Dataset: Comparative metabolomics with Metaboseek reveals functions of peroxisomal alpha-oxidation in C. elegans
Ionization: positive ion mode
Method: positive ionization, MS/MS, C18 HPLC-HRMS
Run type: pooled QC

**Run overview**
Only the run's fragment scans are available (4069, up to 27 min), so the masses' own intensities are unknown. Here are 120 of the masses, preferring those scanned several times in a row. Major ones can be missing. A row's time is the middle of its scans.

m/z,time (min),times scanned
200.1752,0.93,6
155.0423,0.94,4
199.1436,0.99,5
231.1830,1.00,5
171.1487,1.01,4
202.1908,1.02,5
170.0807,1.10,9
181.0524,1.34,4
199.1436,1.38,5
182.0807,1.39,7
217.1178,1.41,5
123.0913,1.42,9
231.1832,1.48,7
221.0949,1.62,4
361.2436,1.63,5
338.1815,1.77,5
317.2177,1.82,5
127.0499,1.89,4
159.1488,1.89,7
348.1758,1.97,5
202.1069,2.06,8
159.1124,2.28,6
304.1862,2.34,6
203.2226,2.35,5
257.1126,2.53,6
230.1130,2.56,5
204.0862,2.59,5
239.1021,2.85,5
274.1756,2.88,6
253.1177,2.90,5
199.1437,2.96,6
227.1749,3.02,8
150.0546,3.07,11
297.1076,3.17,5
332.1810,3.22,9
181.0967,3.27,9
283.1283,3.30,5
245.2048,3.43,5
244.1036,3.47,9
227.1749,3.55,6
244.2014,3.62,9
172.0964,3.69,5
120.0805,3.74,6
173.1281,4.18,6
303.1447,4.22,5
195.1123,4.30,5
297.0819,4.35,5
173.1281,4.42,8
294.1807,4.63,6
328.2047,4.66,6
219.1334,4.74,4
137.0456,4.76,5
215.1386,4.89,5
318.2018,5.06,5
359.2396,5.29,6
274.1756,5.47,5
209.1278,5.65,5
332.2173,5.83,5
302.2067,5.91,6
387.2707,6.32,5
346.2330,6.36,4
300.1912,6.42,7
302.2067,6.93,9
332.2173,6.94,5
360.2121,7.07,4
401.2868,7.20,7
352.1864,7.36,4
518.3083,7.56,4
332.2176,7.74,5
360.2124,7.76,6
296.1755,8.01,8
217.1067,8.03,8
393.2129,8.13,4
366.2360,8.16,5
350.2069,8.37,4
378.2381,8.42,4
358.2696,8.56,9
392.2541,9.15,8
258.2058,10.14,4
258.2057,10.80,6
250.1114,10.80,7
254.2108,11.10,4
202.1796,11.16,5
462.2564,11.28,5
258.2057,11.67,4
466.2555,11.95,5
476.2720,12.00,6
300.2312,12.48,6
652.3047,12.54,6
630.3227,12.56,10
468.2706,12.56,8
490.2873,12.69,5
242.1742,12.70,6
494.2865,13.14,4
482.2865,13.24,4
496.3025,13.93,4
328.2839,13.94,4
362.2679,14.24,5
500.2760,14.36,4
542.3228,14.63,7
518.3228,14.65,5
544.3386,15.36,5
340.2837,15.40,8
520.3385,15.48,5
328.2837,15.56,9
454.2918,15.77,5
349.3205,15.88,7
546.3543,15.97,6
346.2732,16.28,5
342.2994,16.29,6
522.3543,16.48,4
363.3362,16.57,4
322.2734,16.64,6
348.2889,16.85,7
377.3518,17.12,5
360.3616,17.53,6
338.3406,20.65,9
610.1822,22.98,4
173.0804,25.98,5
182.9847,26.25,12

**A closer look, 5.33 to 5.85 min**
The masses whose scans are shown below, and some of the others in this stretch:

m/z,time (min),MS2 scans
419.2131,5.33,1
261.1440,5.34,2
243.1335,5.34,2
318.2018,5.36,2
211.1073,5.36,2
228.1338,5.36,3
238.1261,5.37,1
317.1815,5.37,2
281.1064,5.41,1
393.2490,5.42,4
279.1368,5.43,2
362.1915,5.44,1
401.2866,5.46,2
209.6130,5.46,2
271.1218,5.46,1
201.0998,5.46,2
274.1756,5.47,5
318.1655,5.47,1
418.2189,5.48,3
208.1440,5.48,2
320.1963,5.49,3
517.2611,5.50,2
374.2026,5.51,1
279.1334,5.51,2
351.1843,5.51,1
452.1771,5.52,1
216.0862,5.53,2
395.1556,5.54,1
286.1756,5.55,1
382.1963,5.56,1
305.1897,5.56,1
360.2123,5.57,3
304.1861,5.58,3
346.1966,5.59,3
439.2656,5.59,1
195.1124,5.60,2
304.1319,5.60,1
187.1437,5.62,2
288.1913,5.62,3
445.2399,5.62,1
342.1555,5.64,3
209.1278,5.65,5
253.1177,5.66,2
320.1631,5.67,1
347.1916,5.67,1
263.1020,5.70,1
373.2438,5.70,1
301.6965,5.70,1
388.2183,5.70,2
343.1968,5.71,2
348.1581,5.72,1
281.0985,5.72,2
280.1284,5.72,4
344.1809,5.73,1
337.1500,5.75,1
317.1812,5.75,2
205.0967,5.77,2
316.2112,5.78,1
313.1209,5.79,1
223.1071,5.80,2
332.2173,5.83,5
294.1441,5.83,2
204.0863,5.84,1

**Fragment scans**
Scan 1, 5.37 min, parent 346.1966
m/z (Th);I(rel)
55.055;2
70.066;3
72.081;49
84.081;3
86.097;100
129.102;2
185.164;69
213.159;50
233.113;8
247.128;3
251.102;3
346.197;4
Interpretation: Fragments: 185.164 C10H21N2O+, 86.097 C5H12N+. Likely formula C15H27N3O6 ([M+H]+, ion C15H28N3O6+). Class: Polypeptides.

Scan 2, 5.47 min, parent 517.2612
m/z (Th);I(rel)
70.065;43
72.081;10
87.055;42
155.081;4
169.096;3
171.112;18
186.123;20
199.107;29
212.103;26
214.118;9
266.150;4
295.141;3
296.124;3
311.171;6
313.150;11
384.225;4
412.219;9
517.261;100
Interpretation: Fragments with one fitting formula: 171.112 C8H15N2O2+, 155.081 C7H11N2O2+, 87.055 C3H7N2O+, 72.081 C4H10N+, 70.065 C4H8N+. No formula scored well. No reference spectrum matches.

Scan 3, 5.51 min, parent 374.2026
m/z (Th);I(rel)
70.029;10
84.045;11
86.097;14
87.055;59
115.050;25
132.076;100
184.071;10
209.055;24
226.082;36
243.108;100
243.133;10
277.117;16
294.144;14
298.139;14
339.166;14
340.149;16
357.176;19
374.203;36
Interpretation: Losses from the precursor: NH3 to 357.176, H2O + NH3 to 339.166. Assigned ions: 243.108 C9H15N4O4+, 132.076 C4H10N3O2+, 87.055 C3H7N2O+. [M+H]+ of C15H27N5O6; a weak lead is Asn-Gln-Ile, CCC(C)C(NC(=O)C(CCC(N)=O)NC(=O)C(N)CC(N)=O)C(=O)O or something close to it. Class: Polypeptides.
Possible structures for C15H27N5O6 [M+H]+ (probability): 0.20 Asn-Gln-Ile, CCC(C)C(NC(=O)C(CCC(N)=O)NC(=O)C(N)CC(N)=O)C(=O)O; 0.11 Asn-Gln-Leu, CC(C)CC(NC(=O)C(CCC(N)=O)NC(=O)C(N)CC(N)=O)C(=O)O; 0.69 something else

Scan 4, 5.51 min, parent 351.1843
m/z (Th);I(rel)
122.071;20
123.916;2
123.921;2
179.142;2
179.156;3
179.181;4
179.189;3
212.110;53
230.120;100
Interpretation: Fragments with one fitting formula: 122.071 C6H8N3+. Tentative formulas, best first: C17H27N4O2S+ 0.43. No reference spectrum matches.

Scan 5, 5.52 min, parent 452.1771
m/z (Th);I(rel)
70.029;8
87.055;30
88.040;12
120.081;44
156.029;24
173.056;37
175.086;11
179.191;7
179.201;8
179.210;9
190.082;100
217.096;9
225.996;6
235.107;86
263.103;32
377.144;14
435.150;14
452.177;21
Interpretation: Losses from the precursor: NH3 to 435.150, C2H5NO2 to 377.144. Assigned ions: 235.107 C12H15N2O3+, 190.082 C6H12N3O4+, 173.056 C6H9N2O4+, 120.081 C8H10N+. Tentative composition C19H26N5O8+.

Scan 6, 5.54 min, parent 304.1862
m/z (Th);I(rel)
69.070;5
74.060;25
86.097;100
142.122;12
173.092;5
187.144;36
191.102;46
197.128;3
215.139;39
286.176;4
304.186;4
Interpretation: Assigned product ions: 215.139 C10H19N2O3+, 191.102 C7H15N2O4+, 187.144 C9H19N2O2+, 142.122 C8H16NO+, 86.097 C5H12N+, 74.060 C3H8NO+. Likely formula C13H25N3O5 ([M+H]+, ion C13H26N3O5+).
Possible structures for C13H25N3O5 [M+H]+ (probability): 0.45 Ile-Thr-Ala, CCC(C)C(N)C(=O)NC(C(=O)NC(C)C(=O)O)C(C)O; 0.06 Leu-Thr-Ala, CC(C)CC(N)C(=O)NC(C(=O)NC(C)C(=O)O)C(C)O; 0.49 something else

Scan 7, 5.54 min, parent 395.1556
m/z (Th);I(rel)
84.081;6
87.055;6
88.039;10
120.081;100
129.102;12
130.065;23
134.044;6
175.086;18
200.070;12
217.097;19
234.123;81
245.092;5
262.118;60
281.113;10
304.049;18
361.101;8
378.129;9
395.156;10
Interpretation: Assigned ions: 262.118 C13H16N3O3+, 234.123 C12H16N3O2+, 217.097 C12H13N2O2+, 175.086 C10H11N2O+, 130.065 C9H8N+, 120.081 C8H10N+. Likely formula C17H22N4O7 ([M+H]+, ion C17H23N4O7+).
Possible structures for C17H22N4O7 [M+H]+ (probability): 0.31 Asn-Phe-Asp, NC(=O)CC(N)C(=O)NC(Cc1ccccc1)C(=O)NC(CC(=O)O)C(=O)O; 0.13 Phe-Asn-Asp, NC(=O)CC(NC(=O)C(N)Cc1ccccc1)C(=O)NC(CC(=O)O)C(=O)O; 0.07 Asp-Phe-Asn, NC(=O)CC(NC(=O)C(Cc1ccccc1)NC(=O)C(N)CC(=O)O)C(=O)O; 0.49 something else

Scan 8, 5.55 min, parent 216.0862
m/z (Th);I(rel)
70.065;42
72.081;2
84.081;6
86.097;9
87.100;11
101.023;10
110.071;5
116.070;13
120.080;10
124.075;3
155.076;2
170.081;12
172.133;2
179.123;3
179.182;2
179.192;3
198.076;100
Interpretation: Losses from the precursor: H2O to 198.076, CH2O2 to 170.081. Assigned ions: 198.076 C9H12NO4+, 170.081 C8H12NO3+, 120.080 C8H10N+, 116.070 C5H10NO2+, 101.023 C4H5O3+, 70.065 C4H8N+. [M+H]+ of C9H13NO5, probably Succinyl-L-proline, O=C(O)CCC(=O)N1CCCC1C(=O)O. Class: Carboxylic acids and derivatives.
Possible structures for C9H13NO5 [M+H]+ (probability): 0.75 Succinyl-L-proline, O=C(O)CCC(=O)N1CCCC1C(=O)O; 0.25 something else

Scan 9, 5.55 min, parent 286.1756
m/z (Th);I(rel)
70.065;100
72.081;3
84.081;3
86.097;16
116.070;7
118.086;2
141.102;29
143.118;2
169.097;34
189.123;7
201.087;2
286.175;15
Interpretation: Assigned ions: 189.123 C8H17N2O3+, 169.097 C8H13N2O2+, 141.102 C7H13N2O+, 116.070 C5H10NO2+, 86.097 C5H12N+, 70.065 C4H8N+. [M+H]+ of C13H23N3O4; a weak lead is Ala-Pro-Val, CC(N)C(=O)N1CCCC1C(=O)NC(C(=O)O)C(C)C or something close to it.

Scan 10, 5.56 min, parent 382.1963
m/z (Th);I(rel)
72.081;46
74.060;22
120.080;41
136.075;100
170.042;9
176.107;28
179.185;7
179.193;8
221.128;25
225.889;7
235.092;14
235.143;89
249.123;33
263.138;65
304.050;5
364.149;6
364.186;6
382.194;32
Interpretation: Peaks explained: 235.143 C13H19N2O2+, 136.075 C8H10NO+. Likely formula C18H27N3O6 ([M+H]+, ion C18H28N3O6+).

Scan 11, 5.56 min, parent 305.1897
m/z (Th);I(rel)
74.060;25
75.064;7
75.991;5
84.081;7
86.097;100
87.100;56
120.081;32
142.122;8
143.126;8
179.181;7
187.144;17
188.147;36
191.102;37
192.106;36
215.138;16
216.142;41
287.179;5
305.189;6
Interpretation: [M+H]+ of C13H25N3O5; a weak lead is Ile-Thr-Ala, CCC(C)C(N)C(=O)NC(C(=O)NC(C)C(=O)O)C(C)O or something close to it. What was isolated is the M+1 isotope of that ion.

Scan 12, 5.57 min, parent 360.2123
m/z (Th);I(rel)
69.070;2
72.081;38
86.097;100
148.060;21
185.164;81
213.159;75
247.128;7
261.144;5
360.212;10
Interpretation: Assigned ions: 247.128 C10H19N2O5+, 213.159 C11H21N2O2+, 185.164 C10H21N2O+, 148.060 C5H10NO4+, 86.097 C5H12N+, 72.081 C4H10N+. Likely formula C16H29N3O6 ([M+H]+, ion C16H30N3O6+).
Possible structures for C16H29N3O6 [M+H]+ (probability): 0.48 Ile-Val-Glu, CCC(C)C(N)C(=O)NC(C(=O)NC(CCC(=O)O)C(=O)O)C(C)C; 0.06 Leu-Val-Glu, CC(C)CC(N)C(=O)NC(C(=O)NC(CCC(=O)O)C(=O)O)C(C)C; 0.04 Val-Ile-Glu, CCC(C)C(NC(=O)C(N)C(C)C)C(=O)NC(CCC(=O)O)C(=O)O; 0.42 something else

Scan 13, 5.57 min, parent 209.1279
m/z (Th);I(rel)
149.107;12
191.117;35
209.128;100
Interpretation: Assigned ions: 191.117 C11H15N2O+, 149.107 C9H13N2+. The ion is C11H17N2O2+.

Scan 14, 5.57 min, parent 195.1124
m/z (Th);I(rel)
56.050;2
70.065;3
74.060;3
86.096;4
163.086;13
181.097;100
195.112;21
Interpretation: Fragment formulas: 181.097 C9H13N2O2+, 163.086 C9H11N2O+. The ion is C10H15N2O2+.

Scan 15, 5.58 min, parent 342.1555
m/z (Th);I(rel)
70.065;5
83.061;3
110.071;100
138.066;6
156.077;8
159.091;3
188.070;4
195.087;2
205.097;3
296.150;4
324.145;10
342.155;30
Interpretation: Losses: H2O (water) to 324.145. Diagnostic: 110.071 histidine immonium. C17H19N5O3, seen as [M+H]+. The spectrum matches His Trp from METLIN, C(=O)(O)C(Cc1c[nH]c2ccccc12)NC(=O)C(N)Cc1c[nH]cn1 (MSI level 2).

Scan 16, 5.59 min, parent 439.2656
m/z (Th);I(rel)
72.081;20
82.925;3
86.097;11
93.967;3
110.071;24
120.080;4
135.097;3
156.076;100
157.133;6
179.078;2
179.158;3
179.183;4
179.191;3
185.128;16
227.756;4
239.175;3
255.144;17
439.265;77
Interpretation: Tentative composition C20H35N6O5+. Class: Polypeptides.
Possible structures for C20H34N6O5 [M+H]+ (probability): 0.04 CCC(C)C(NC(=O)C(C)N)C(=O)NC(C(=O)NC(Cc1cnc[nH]1)C(=O)O)C(C)C (in silico); 0.03 CCC(C)C(N)C(=O)NC(C)C(=O)NC(C(=O)NC(Cc1cnc[nH]1)C(=O)O)C(C)C (in silico); 0.03 CC(C)CC(N)C(=O)NC(C)C(=O)NC(C(=O)NC(Cc1cnc[nH]1)C(=O)O)C(C)C (in silico); 0.90 something else

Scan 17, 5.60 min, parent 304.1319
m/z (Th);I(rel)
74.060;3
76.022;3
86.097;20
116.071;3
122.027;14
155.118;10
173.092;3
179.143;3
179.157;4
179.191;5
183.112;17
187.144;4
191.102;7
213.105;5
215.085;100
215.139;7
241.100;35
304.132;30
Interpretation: Assigned ions: 241.100 C11H17N2O2S+, 215.085 C9H15N2O2S+, 183.112 C9H15N2O2+, 155.118 C8H15N2O+, 122.027 C3H8NO2S+, 86.097 C5H12N+. Likely formula C12H21N3O4S ([M+H]+, ion C12H22N3O4S+). Class: Carboxylic acids and derivatives.
Possible structures for C12H21N3O4S [M+H]+ (probability): 0.11 CC(C)CC1NC(=O)C(CSCC(N)C(=O)O)NC1=O (in silico); 0.89 something else

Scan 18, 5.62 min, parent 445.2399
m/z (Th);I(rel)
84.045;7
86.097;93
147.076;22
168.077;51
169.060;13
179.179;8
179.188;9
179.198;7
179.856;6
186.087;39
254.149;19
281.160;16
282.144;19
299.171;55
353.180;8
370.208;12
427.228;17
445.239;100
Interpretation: Losses from the precursor: H2O to 427.228, C2H5NO2 to 370.208. Fragment formulas: 299.171 C13H23N4O4+, 282.144 C13H20N3O4+, 186.087 C7H12N3O3+, 168.077 C7H10N3O2+, 147.076 C5H11N2O3+, 86.097 C5H12N+. Tentative composition C18H33N6O7+.
Possible structures for C18H32N6O7 [M+H]+ (probability): 0.06 CCC(C)C(NC(=O)CN)C(=O)NC(C)C(=O)NCC(=O)NC(CCC(N)=O)C(=O)O; 0.04 CCC(C)C(NC(=O)C(CCC(N)=O)NC(=O)CN)C(=O)NC(CCC(N)=O)C(=O)O (in silico); 0.90 something else

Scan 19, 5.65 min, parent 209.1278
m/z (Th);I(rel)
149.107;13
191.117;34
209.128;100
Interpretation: Losses from the precursor: H2O to 191.117, C2H4O2 to 149.107. Assigned ions: 191.117 C11H15N2O+, 149.107 C9H13N2+. The ion is C11H17N2O2+.

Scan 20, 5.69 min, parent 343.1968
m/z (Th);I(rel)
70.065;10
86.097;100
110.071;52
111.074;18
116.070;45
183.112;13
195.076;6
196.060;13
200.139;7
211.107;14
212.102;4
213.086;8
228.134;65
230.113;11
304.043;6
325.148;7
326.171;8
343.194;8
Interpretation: Peaks explained: 228.134 C10H18N3O3+, 110.071 C5H8N3+, 86.097 C5H12N+. [M+H]+ of C15H26N4O5; a weak lead is Leu-Asn-Pro, CC(C)CC(N)C(=O)NC(CC(N)=O)C(=O)N1CCCC1C(=O)O or something close to it. Class: Polypeptides.

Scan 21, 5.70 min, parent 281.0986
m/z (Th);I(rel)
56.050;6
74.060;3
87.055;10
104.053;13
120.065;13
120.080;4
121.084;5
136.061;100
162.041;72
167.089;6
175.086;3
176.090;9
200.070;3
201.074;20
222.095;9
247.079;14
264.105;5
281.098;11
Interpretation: Assigned ions: 162.041 C6H4N5O+, 136.061 C5H6N5+. Tentatively 3-hydroxy-2-(7H-purin-6-ylcarbamoylamino)butanoic acid, CC(O)C(NC(=O)Nc1ncnc2nc[nH]c12)C(=O)O (C10H12N6O4, [M+H]+).
Possible structures for C10H12N6O4 [M+H]+ (probability): 0.62 3-hydroxy-2-(7H-purin-6-ylcarbamoylamino)butanoic acid, CC(O)C(NC(=O)Nc1ncnc2nc[nH]c12)C(=O)O; 0.38 something else

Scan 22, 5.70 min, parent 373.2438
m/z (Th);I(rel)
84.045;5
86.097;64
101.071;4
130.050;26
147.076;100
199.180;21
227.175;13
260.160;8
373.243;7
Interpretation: Peaks explained: 260.160 C11H22N3O4+, 227.175 C12H23N2O2+, 199.180 C11H23N2O+, 147.076 C5H11N2O3+, 130.050 C5H8NO3+, 86.097 C5H12N+. Likely formula C17H32N4O5 ([M+H]+, ion C17H33N4O5+). Class: Polypeptides.
Possible structures for C17H32N4O5 [M+H]+ (probability): 0.12 Leu-Leu-Gln, CC(C)CC(N)C(=O)NC(CC(C)C)C(=O)NC(CCC(N)=O)C(=O)O; 0.09 Ile-Ile-Gln, CCC(C)C(N)C(=O)NC(C(=O)NC(CCC(N)=O)C(=O)O)C(C)CC; 0.08 Leu-Ile-Gln, CCC(C)C(NC(=O)C(N)CC(C)C)C(=O)NC(CCC(N)=O)C(=O)O; 0.07 Ile-Leu-Gln, CCC(C)C(N)C(=O)NC(CC(C)C)C(=O)NC(CCC(N)=O)C(=O)O; 0.64 something else

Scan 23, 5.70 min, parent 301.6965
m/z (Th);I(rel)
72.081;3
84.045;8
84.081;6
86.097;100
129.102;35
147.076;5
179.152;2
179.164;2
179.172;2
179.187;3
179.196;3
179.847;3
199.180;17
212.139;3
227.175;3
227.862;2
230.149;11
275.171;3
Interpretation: Fragments with one fitting formula: 86.097 C5H12N+, 84.081 C5H10N+, 84.045 C4H6NO+. No formula scored well. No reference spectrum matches.

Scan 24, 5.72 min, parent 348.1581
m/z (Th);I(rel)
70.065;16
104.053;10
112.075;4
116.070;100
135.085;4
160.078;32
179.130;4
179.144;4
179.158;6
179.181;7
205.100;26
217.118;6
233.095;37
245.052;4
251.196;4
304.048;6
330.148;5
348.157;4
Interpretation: Assigned ions: 233.095 C9H17N2O3S+, 160.078 C7H14NOS+, 116.070 C5H10NO2+. [M+H]+ of C14H25N3O5S; a weak lead is Met-Thr-Pro, CSCCC(N)C(=O)NC(C(=O)N1CCCC1C(=O)O)C(C)O or something close to it. Class: Carboxylic acids and derivatives.

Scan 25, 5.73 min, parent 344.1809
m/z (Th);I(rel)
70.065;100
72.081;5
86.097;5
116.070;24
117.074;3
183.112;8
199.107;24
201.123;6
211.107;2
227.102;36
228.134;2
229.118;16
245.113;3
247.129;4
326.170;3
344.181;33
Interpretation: Assigned ions: 227.102 C10H15N2O4+, 199.107 C9H15N2O3+, 70.065 C4H8N+. [M+H]+ of C15H25N3O6; probably Pro-Glu-Val, CC(C)C(NC(=O)C(CCC(=O)O)NC(=O)C1CCCN1)C(=O)O or a near isomer.

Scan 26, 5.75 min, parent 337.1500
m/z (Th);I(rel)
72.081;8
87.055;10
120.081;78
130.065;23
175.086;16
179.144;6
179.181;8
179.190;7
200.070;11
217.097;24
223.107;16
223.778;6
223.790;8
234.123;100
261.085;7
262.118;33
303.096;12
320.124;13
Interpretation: Losses from the precursor: NH3 to 320.124, C2H5NO2 to 262.118. Assigned ions: 262.118 C13H16N3O3+, 234.123 C12H16N3O2+, 120.081 C8H10N+. [M+H]+ of C15H20N4O5; a weak lead is Asn-Phe-Gly, NC(=O)CC(N)C(=O)NC(Cc1ccccc1)C(=O)NCC(=O)O or something close to it. Class: Polypeptides.

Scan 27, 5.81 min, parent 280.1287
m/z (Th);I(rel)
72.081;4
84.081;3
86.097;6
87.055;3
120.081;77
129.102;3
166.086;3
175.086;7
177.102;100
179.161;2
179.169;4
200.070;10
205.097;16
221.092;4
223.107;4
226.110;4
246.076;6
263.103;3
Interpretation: Assigned product ions: 177.102 C10H13N2O+, 120.081 C8H10N+. Likely formula C13H17N3O4 ([M+H]+, ion C13H18N3O4+). Class: Carboxylic acids and derivatives.
Possible structures for C13H17N3O4 [M+H]+ (probability): 0.16 Gly-Phe-Gly, NCC(=O)NC(Cc1ccccc1)C(=O)NCC(=O)O; 0.07 Gly-Gly-Phe, NCC(=O)NCC(=O)NC(Cc1ccccc1)C(=O)O; 0.06 Phe-Gly-Gly, NC(Cc1ccccc1)C(=O)NCC(=O)NCC(=O)O; 0.71 something else

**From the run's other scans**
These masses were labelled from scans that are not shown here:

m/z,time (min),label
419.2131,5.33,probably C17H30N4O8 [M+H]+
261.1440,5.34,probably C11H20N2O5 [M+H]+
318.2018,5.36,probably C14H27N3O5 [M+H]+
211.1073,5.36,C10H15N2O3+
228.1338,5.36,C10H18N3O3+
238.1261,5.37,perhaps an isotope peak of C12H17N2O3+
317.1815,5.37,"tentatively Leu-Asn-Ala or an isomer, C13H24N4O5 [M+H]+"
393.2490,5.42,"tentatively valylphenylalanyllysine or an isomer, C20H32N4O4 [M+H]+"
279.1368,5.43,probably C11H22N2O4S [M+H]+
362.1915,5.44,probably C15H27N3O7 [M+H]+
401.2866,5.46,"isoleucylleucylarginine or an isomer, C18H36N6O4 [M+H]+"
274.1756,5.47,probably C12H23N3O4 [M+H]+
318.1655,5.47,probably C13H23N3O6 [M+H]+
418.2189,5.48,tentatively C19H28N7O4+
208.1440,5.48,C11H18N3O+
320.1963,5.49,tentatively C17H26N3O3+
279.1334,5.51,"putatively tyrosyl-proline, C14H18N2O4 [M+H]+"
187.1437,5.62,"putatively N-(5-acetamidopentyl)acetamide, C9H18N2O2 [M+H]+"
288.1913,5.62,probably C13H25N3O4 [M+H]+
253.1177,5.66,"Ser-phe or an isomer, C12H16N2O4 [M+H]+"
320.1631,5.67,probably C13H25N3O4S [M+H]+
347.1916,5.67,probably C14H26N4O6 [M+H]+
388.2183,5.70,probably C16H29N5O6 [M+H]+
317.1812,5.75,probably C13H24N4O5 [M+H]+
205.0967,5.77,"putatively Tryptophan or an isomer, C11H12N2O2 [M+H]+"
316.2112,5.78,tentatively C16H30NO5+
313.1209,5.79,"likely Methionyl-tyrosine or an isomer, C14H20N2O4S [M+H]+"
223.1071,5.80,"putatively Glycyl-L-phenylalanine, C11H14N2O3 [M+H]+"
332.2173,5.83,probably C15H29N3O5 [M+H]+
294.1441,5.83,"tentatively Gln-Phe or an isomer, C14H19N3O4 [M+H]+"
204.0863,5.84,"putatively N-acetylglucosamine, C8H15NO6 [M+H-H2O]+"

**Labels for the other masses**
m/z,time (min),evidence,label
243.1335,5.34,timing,probably [M+H-H2O]+ of the molecule that gives 261.1440 (C11H20N2O5)
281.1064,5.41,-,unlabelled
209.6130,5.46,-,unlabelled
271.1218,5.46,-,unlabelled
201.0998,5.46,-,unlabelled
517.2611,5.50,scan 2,unlabelled
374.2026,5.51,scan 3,"tentatively Asn-Gln-Ile or an isomer, C15H27N5O6 [M+H]+"
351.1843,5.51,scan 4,unlabelled
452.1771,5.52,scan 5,tentatively C19H26N5O8+
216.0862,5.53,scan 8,"likely Succinyl-L-proline, C9H13NO5 [M+H]+"
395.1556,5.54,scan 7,probably C17H22N4O7 [M+H]+
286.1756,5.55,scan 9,"tentatively Ala-Pro-Val or an isomer, C13H23N3O4 [M+H]+"
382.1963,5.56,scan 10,probably C18H27N3O6 [M+H]+
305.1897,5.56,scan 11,perhaps an isotope peak of C13H26N3O5+
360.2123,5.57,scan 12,probably C16H29N3O6 [M+H]+
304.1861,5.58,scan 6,probably C13H25N3O5 [M+H]+
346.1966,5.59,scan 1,probably C15H27N3O6 [M+H]+
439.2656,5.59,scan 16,tentatively C20H35N6O5+
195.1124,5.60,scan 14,C10H15N2O2+
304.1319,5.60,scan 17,probably C12H21N3O4S [M+H]+
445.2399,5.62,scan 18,tentatively C18H33N6O7+
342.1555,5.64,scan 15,"putatively His Trp from METLIN, C17H19N5O3 [M+H]+"
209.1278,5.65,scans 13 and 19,C11H17N2O2+
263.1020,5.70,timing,probably [M+H-NH3]+ of the molecule that gives 280.1284 (C13H17N3O4)
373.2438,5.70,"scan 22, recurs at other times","probably C17H32N4O5 [M+H]+ (perhaps background, or a peak's tail)"
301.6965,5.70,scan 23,unlabelled
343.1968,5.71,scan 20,"tentatively Leu-Asn-Pro or an isomer, C15H26N4O5 [M+H]+"
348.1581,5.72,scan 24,"tentatively Met-Thr-Pro or an isomer, C14H25N3O5S [M+H]+"
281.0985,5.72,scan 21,"tentatively 3-hydroxy-2-(7H-purin-6-ylcarbamoylamino)butanoic acid, C10H12N6O4 [M+H]+"
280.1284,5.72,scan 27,probably C13H17N3O4 [M+H]+
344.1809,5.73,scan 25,"likely Pro-Glu-Val or an isomer, C15H25N3O6 [M+H]+"
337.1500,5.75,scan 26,"tentatively Asn-Phe-Gly or an isomer, C15H20N4O5 [M+H]+"

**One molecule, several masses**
- At 5.34 min, 2 masses probably come from one molecule, C11H20N2O5: 261.1440 [M+H]+ and 243.1335 [M+H-H2O]+.
- At 5.72 min, 2 masses probably come from one molecule, C13H17N3O4: 280.1284 [M+H]+ and 263.1020 [M+H-NH3]+.